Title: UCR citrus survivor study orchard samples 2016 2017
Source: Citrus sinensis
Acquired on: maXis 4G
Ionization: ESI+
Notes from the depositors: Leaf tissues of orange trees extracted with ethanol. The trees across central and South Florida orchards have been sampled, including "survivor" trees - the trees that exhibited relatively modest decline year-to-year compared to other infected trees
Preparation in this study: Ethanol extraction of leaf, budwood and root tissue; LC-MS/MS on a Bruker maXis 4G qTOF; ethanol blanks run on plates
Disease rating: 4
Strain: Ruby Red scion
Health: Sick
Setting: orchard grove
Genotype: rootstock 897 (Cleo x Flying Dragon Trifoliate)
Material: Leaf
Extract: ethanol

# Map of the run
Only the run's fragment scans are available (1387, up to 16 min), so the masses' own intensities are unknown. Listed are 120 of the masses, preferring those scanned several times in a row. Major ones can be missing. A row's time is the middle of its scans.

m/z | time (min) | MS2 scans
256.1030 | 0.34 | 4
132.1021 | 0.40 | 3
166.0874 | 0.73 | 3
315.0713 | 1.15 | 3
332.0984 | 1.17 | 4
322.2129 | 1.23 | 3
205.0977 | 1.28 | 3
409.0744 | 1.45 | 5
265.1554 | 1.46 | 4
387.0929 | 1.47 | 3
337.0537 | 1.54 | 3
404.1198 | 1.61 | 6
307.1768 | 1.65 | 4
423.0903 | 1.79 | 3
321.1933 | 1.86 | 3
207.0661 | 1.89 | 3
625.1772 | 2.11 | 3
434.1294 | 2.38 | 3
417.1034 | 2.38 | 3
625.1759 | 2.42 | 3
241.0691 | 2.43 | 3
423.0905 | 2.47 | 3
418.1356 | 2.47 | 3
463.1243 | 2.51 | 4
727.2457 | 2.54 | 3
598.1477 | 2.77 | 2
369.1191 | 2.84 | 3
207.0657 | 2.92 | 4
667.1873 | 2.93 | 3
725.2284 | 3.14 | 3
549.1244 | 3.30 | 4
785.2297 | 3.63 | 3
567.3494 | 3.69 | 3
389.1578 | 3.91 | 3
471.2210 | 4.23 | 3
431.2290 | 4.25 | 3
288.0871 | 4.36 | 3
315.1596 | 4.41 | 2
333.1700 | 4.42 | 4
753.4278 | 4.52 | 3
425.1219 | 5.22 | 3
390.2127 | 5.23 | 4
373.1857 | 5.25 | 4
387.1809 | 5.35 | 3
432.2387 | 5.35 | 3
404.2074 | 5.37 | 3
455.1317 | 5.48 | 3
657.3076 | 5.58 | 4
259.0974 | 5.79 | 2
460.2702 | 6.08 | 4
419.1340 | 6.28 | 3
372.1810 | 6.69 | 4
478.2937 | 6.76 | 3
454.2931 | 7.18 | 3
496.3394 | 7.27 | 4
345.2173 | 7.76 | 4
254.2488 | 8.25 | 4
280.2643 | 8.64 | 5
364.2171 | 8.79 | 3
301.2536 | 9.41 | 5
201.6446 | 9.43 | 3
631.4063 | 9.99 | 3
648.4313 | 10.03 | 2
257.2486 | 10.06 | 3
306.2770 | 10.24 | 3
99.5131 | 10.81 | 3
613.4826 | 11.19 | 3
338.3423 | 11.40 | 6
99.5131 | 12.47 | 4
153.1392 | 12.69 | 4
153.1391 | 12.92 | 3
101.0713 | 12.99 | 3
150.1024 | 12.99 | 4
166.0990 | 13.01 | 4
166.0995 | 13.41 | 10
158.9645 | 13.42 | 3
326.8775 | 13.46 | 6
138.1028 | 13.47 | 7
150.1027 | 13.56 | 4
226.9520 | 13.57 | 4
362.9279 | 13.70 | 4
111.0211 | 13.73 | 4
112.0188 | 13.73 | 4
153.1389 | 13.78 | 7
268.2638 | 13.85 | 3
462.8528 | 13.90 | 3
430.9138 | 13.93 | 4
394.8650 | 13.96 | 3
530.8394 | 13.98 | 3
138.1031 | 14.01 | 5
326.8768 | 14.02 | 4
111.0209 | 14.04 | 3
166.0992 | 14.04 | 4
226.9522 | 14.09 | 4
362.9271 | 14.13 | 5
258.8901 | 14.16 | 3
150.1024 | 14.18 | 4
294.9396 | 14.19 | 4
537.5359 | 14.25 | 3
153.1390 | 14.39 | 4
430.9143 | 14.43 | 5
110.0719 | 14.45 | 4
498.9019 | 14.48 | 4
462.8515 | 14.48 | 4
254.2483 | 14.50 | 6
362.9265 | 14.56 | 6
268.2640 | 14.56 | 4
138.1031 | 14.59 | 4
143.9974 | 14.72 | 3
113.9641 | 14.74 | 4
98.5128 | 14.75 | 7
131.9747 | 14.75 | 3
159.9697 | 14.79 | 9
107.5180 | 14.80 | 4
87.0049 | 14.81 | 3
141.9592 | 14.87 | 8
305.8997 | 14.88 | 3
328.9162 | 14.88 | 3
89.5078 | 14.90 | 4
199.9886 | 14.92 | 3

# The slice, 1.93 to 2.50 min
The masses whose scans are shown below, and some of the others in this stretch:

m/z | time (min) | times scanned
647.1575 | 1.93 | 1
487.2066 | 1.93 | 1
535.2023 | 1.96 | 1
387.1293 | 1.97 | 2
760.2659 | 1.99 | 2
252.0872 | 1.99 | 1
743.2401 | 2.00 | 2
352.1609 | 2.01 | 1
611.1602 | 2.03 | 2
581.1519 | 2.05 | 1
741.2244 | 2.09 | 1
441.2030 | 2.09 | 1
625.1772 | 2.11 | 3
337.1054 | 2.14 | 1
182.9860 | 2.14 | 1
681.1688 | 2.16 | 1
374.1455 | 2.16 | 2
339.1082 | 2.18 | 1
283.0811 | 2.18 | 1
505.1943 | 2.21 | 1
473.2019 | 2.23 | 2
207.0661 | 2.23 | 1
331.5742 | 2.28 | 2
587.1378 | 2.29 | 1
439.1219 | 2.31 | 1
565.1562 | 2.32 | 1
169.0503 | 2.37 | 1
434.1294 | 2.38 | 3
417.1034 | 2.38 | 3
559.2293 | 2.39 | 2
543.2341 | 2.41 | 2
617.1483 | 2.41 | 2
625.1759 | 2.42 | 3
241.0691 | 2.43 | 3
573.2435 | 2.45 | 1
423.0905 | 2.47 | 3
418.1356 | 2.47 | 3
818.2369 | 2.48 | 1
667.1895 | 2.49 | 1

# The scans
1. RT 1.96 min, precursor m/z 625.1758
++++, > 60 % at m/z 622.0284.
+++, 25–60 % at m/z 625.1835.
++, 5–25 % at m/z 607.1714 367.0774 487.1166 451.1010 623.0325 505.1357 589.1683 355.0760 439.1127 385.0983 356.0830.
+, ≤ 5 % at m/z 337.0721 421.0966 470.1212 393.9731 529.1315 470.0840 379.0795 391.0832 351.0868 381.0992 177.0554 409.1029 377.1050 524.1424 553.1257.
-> Composition C28H33O16+; not identified further. A better scan would help confirm this. Some main peaks are unassigned, so the spectrum may be mixed.

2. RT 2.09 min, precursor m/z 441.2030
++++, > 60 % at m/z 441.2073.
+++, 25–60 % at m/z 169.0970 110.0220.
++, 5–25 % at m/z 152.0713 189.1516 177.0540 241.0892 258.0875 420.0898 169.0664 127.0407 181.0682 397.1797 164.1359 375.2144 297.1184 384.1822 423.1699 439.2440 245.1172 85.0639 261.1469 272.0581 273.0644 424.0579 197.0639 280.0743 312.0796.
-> Low-mass fragments fit 152.0713 C8H10NO2+. No formula scored well. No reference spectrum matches.

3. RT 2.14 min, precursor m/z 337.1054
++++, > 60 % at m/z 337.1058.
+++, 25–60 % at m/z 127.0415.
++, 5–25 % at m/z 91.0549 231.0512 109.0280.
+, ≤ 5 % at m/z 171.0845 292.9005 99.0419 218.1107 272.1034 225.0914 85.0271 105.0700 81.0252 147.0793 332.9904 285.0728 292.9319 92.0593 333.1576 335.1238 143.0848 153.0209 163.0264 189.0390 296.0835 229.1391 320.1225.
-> Composition C18H18NaO5+; not identified further. This ion alone may not settle the call.

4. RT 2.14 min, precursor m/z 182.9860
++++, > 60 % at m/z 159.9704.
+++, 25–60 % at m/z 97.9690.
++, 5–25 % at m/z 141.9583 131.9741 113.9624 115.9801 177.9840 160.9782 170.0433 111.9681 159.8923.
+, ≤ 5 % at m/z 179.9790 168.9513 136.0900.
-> Likely inorganic or metal-containing ion.

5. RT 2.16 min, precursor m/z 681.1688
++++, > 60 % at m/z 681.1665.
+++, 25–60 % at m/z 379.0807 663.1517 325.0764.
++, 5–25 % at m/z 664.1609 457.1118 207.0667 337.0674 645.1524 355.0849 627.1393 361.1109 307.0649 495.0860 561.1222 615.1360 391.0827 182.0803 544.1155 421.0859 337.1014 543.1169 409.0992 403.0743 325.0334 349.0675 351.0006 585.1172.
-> Best ion formula, uncertain: C30H33O18+.
Peak formulas, by exact mass: 207.0667 C11H11O4+ | 307.0649 C11H15O10+ | 325.0334 C17H9O7+ | 325.0764 C11H17O11+ | 337.0674 C19H13O6+ | 349.0675 C20H13O6+ | 355.0849 C12H19O12+ | 361.1109 C15H21O10+ | 379.0807 C21H15O7+ | 391.0827 C22H15O7+ | 403.0743 C12H19O15+ | 409.0992 C15H21O13+ | 457.1118 C23H21O10+ | 561.1222 C26H25O14+ | 615.1360 C29H27O15+ | 663.1517 C30H31O17+ (H2O lost) | 681.1665 C30H33O18+ (precursor)

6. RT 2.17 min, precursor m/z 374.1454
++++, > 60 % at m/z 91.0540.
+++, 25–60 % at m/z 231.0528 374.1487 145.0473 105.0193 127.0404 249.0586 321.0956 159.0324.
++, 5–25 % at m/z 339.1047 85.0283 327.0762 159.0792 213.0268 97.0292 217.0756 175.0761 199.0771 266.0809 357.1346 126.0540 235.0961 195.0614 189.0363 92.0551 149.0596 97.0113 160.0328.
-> Low-mass fragments fit 97.0292 C5H5O2+, 91.0540 C7H7+, 85.0283 C4H5O2+. No formula scored well. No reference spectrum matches.

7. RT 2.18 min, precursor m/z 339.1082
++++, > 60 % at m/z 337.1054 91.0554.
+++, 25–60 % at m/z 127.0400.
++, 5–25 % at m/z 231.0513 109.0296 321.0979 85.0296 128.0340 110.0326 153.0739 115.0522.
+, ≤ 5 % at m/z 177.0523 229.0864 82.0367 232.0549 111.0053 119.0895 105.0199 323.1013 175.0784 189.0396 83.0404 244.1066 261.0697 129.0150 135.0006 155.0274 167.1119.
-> Best ion formula, uncertain: C16H19O8+. A better scan would help confirm this.
Peak formulas, by exact mass: 85.0296 C4H5O2+ | 91.0554 C7H7+ | 109.0296 C6H5O2+ | 127.0400 C6H7O3+ | 229.0864 C14H13O3+ | 231.0513 C9H11O7+ | 321.0979 C16H17O7+ (H2O lost)

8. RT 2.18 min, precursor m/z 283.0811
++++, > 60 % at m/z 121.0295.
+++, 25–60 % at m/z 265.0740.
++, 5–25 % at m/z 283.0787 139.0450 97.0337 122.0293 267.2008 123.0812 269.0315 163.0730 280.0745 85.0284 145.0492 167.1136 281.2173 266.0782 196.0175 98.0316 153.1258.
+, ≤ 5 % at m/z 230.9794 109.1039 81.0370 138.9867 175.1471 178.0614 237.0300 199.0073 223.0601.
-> Best ion formula, uncertain: C13H15O7+. A better scan would help confirm this.
Peak formulas, by exact mass: 85.0284 C4H5O2+ | 121.0295 C7H5O2+ | 123.0812 C8H11O+ | 145.0492 C6H9O4+ | 283.0787 C13H15O7+ (precursor)

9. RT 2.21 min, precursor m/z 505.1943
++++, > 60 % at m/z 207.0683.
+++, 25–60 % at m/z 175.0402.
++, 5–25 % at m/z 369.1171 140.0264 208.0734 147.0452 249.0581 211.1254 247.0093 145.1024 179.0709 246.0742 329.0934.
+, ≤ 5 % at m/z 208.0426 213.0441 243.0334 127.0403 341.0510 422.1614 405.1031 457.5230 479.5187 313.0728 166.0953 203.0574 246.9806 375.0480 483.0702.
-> Best ion formula, uncertain: C22H33O13+. A better scan would help confirm this. Some main peaks are unassigned, so the spectrum may be mixed.

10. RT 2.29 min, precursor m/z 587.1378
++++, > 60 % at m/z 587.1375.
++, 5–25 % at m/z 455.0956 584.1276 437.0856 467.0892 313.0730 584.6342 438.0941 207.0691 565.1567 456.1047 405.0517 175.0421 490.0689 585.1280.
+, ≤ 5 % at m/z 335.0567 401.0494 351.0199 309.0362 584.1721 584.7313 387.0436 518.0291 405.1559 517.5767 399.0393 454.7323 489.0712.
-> Tentatively Isovitexin 2''-O-arabinoside, O=c1cc(-c2ccc(O)cc2)oc2cc(O)c(C3OC(CO)C(O)C(O)C3OC3OCC(O)C(O)C3O)c(O)c12 or a related isomer (C26H28O14, [M+Na]+).

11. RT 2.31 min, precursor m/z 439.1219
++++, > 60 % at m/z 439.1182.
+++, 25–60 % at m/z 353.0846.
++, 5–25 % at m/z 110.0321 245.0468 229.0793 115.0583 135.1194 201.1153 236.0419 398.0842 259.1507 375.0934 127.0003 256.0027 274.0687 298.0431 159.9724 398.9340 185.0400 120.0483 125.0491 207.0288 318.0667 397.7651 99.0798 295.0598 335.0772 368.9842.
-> Likely formula C18H24O11 ([M+Na]+, ion C18H24NaO11+). A better scan would help confirm this.
Candidates for C18H24O11 [M+Na]+, with the chance of each: 17% COc1cc(C(=O)OCC2OC(OC(C)(C)C(=O)O)C(O)C(O)C2O)ccc1O (in silico) | 83% something else
Peak formulas, by exact mass: 99.0798 C6H11O+ | 127.0003 C3H4NaO4+ | 207.0288 C10H7O5+ | 335.0772 C16H15O8+ | 375.0934 C15H19O11+ (C3H5Na lost) | 439.1182 C18H24NaO11+ (precursor)

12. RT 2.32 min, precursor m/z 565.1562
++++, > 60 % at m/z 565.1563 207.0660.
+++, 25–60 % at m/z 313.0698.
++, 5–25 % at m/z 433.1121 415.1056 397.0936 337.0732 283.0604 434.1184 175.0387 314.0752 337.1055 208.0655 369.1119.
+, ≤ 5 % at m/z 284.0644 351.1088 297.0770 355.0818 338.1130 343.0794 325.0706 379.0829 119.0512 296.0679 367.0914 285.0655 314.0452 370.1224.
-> Comes out with scan 10, and together they fit one molecule, C26H28O14, as [M+Na]+ there and [M+H]+ here. That would make the ion C26H29O14+.
Candidates for C26H28O14 [M+H]+, with the chance of each: 6% O=c1cc(-c2ccc(O)cc2)oc2c(C3OC(CO)C(O)C(O)C3OC3OCC(O)C(O)C3O)c(O)cc(O)c12 | 4% O=c1cc(-c2ccc(O)cc2)oc2c(C3OC(CO)C(O)C(O)C3OC3OC(CO)C(O)C3O)c(O)cc(O)c12 | 90% something else
Peak formulas, by exact mass: 175.0387 C10H7O3+ | 207.0660 C11H11O4+ | 283.0604 C16H11O5+ | 297.0770 C17H13O5+ | 313.0698 C17H13O6+ | 325.0706 C18H13O6+ | 337.1055 C20H17O5+ | 343.0794 C18H15O7+ | 351.1088 C17H19O8+ | 355.0818 C19H15O7+ | 369.1119 C24H17O4+ | 415.1056 C14H23O14+ | 433.1121 C21H21O10+ | 565.1563 C26H29O14+ (precursor)

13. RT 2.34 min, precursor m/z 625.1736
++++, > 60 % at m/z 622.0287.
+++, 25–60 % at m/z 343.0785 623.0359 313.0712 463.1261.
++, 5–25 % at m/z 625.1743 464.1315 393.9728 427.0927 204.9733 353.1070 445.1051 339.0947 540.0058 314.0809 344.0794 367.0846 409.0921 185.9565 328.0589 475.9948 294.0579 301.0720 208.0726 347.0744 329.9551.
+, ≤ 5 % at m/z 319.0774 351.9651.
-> Composition C28H33O16+; not identified further.

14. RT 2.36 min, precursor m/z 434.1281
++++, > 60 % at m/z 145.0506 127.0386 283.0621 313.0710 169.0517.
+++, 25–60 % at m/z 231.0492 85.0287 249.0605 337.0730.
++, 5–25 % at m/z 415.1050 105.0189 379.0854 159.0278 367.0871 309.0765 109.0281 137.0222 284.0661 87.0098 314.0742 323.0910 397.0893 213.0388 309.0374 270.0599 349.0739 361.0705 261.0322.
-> Best ion formula, uncertain: C17H24NO12+.
Peak formulas, by exact mass: 85.0287 C4H5O2+ | 105.0189 C3H5O4+ | 109.0281 C6H5O2+ | 127.0386 C6H7O3+ | 137.0222 C7H5O3+ | 145.0506 C6H9O4+ | 159.0278 C6H7O5+ | 213.0388 C9H9O6+ | 231.0492 C9H11O7+ | 249.0605 C9H13O8+ | 270.0599 C11H12NO7+ | 283.0621 C16H11O5+ | 337.0730 C12H17O11+ (C5H7NO lost) | 349.0739 C13H17O11+ (C4H7NO lost) | 367.0871 C13H19O12+ (C4H5N lost) | 379.0854 C14H19O12+ (C3H5N lost)

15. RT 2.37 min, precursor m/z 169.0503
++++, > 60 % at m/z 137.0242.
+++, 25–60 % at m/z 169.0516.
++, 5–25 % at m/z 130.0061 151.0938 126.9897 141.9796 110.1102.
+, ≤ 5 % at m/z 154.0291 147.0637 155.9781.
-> Neutral losses: CH4O to 137.0242. Formula candidates: C8H9O4+, score 0.79. Top candidate: [M+H]+ of C8H8O4. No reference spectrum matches.

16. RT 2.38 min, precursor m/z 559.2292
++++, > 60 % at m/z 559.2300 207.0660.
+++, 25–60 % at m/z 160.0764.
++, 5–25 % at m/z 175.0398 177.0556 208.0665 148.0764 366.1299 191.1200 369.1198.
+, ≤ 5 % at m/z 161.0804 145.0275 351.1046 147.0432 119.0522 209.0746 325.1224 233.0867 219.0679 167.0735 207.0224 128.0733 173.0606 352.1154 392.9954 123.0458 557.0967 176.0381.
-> Likely formula C28H34N2O10 ([M+H]+, ion C28H35N2O10+).
Candidates for C28H34N2O10 [M+H]+, with the chance of each: 16% CNCCc1c[nH]c2ccc(OC3OC(COC(=O)C=Cc4cc(OC)c(O)c(OC)c4)C(O)C(O)C3O)cc12 (in silico) | 84% something else
Peak formulas, by exact mass: 145.0275 C9H5O2+ | 147.0432 C9H7O2+ | 148.0764 C9H10NO+ | 160.0764 C10H10NO+ | 175.0398 C10H7O3+ | 177.0556 C10H9O3+ | 207.0660 C11H11O4+ | 559.2300 C28H35N2O10+ (precursor)

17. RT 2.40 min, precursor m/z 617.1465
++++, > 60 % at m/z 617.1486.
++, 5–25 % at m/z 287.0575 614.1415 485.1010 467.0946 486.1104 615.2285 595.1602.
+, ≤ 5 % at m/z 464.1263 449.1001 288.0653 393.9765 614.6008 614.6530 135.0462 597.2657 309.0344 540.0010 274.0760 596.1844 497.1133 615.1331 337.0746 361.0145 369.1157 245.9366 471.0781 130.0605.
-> Best ion formula, uncertain: C27H30NaO15+.

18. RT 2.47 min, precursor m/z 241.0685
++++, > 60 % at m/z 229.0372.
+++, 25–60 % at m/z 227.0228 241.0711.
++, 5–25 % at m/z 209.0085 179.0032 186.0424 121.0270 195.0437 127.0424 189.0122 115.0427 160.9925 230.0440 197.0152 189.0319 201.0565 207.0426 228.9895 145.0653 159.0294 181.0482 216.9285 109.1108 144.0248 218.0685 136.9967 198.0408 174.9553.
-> Best ion formula, uncertain: C9H14NaO6+. A better scan would help confirm this. Some main peaks are unassigned, so the spectrum may be mixed.

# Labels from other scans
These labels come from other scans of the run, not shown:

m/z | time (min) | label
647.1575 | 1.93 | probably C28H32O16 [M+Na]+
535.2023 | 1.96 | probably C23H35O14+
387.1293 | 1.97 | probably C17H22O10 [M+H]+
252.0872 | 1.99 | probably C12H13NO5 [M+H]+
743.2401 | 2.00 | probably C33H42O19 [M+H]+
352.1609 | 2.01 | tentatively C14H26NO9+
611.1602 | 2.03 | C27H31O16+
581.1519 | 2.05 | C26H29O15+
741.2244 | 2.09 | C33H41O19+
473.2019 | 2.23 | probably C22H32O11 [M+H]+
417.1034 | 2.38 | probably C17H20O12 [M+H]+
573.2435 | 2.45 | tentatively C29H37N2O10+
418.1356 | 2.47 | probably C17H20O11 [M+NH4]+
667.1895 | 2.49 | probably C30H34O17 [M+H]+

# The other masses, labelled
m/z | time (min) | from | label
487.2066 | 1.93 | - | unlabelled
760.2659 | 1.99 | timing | probably [M+NH4]+ of the molecule that gives 743.2401 (C33H42O19)
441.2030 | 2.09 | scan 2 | unlabelled
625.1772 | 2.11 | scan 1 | probably C28H33O16+ (the spectrum may be mixed)
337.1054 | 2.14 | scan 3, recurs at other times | probably C18H18NaO5+ (perhaps background, or a peak's tail)
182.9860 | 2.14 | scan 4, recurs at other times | probably an inorganic or metal-containing ion (perhaps background, or a peak's tail)
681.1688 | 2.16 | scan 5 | tentatively C30H33O18+
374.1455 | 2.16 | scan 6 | unlabelled
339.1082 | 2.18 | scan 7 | tentatively C16H19O8+
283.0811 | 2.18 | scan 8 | tentatively C13H15O7+
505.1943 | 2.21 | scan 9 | tentatively C22H33O13+ (the spectrum may be mixed)
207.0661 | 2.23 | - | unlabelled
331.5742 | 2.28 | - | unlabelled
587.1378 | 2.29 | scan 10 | tentatively Isovitexin 2''-O-arabinoside or an isomer, C26H28O14 [M+Na]+
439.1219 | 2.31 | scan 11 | probably C18H24O11 [M+Na]+
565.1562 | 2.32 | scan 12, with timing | probably [M+H]+ of the molecule that gives 587.1378 (tentatively Isovitexin 2''-O-arabinoside or an isomer)
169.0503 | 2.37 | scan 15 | unlabelled
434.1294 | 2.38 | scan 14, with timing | probably [M+NH4]+ of the molecule that gives 417.1034 (C17H20O12)
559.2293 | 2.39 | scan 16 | probably C28H34N2O10 [M+H]+
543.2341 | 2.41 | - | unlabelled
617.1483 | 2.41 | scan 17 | tentatively C27H30NaO15+
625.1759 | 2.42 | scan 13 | probably C28H33O16+
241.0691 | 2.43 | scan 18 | tentatively C9H14NaO6+ (the spectrum may be mixed)
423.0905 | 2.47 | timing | probably [M+Na]+ of the molecule that gives 418.1356 (C17H20O11)
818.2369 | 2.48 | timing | probably [2M+NH4]+ of the molecule that gives 418.1356 (C17H20O11)

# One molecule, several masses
- At 2.00 min, 2 masses probably come from one molecule, C33H42O19: 743.2401 [M+H]+ and 760.2659 [M+NH4]+.
- At 2.29 min, 2 masses probably come from one molecule, tentatively Isovitexin 2''-O-arabinoside or an isomer (C26H28O14): 587.1378 [M+Na]+ and 565.1562 [M+H]+.
- At 2.38 min, 2 masses probably come from one molecule, C17H20O12: 417.1034 [M+H]+ and 434.1294 [M+NH4]+.
- At 2.47 min, 3 masses probably come from one molecule, C17H20O11: 418.1356 [M+NH4]+, 423.0905 [M+Na]+ and 818.2369 [2M+NH4]+.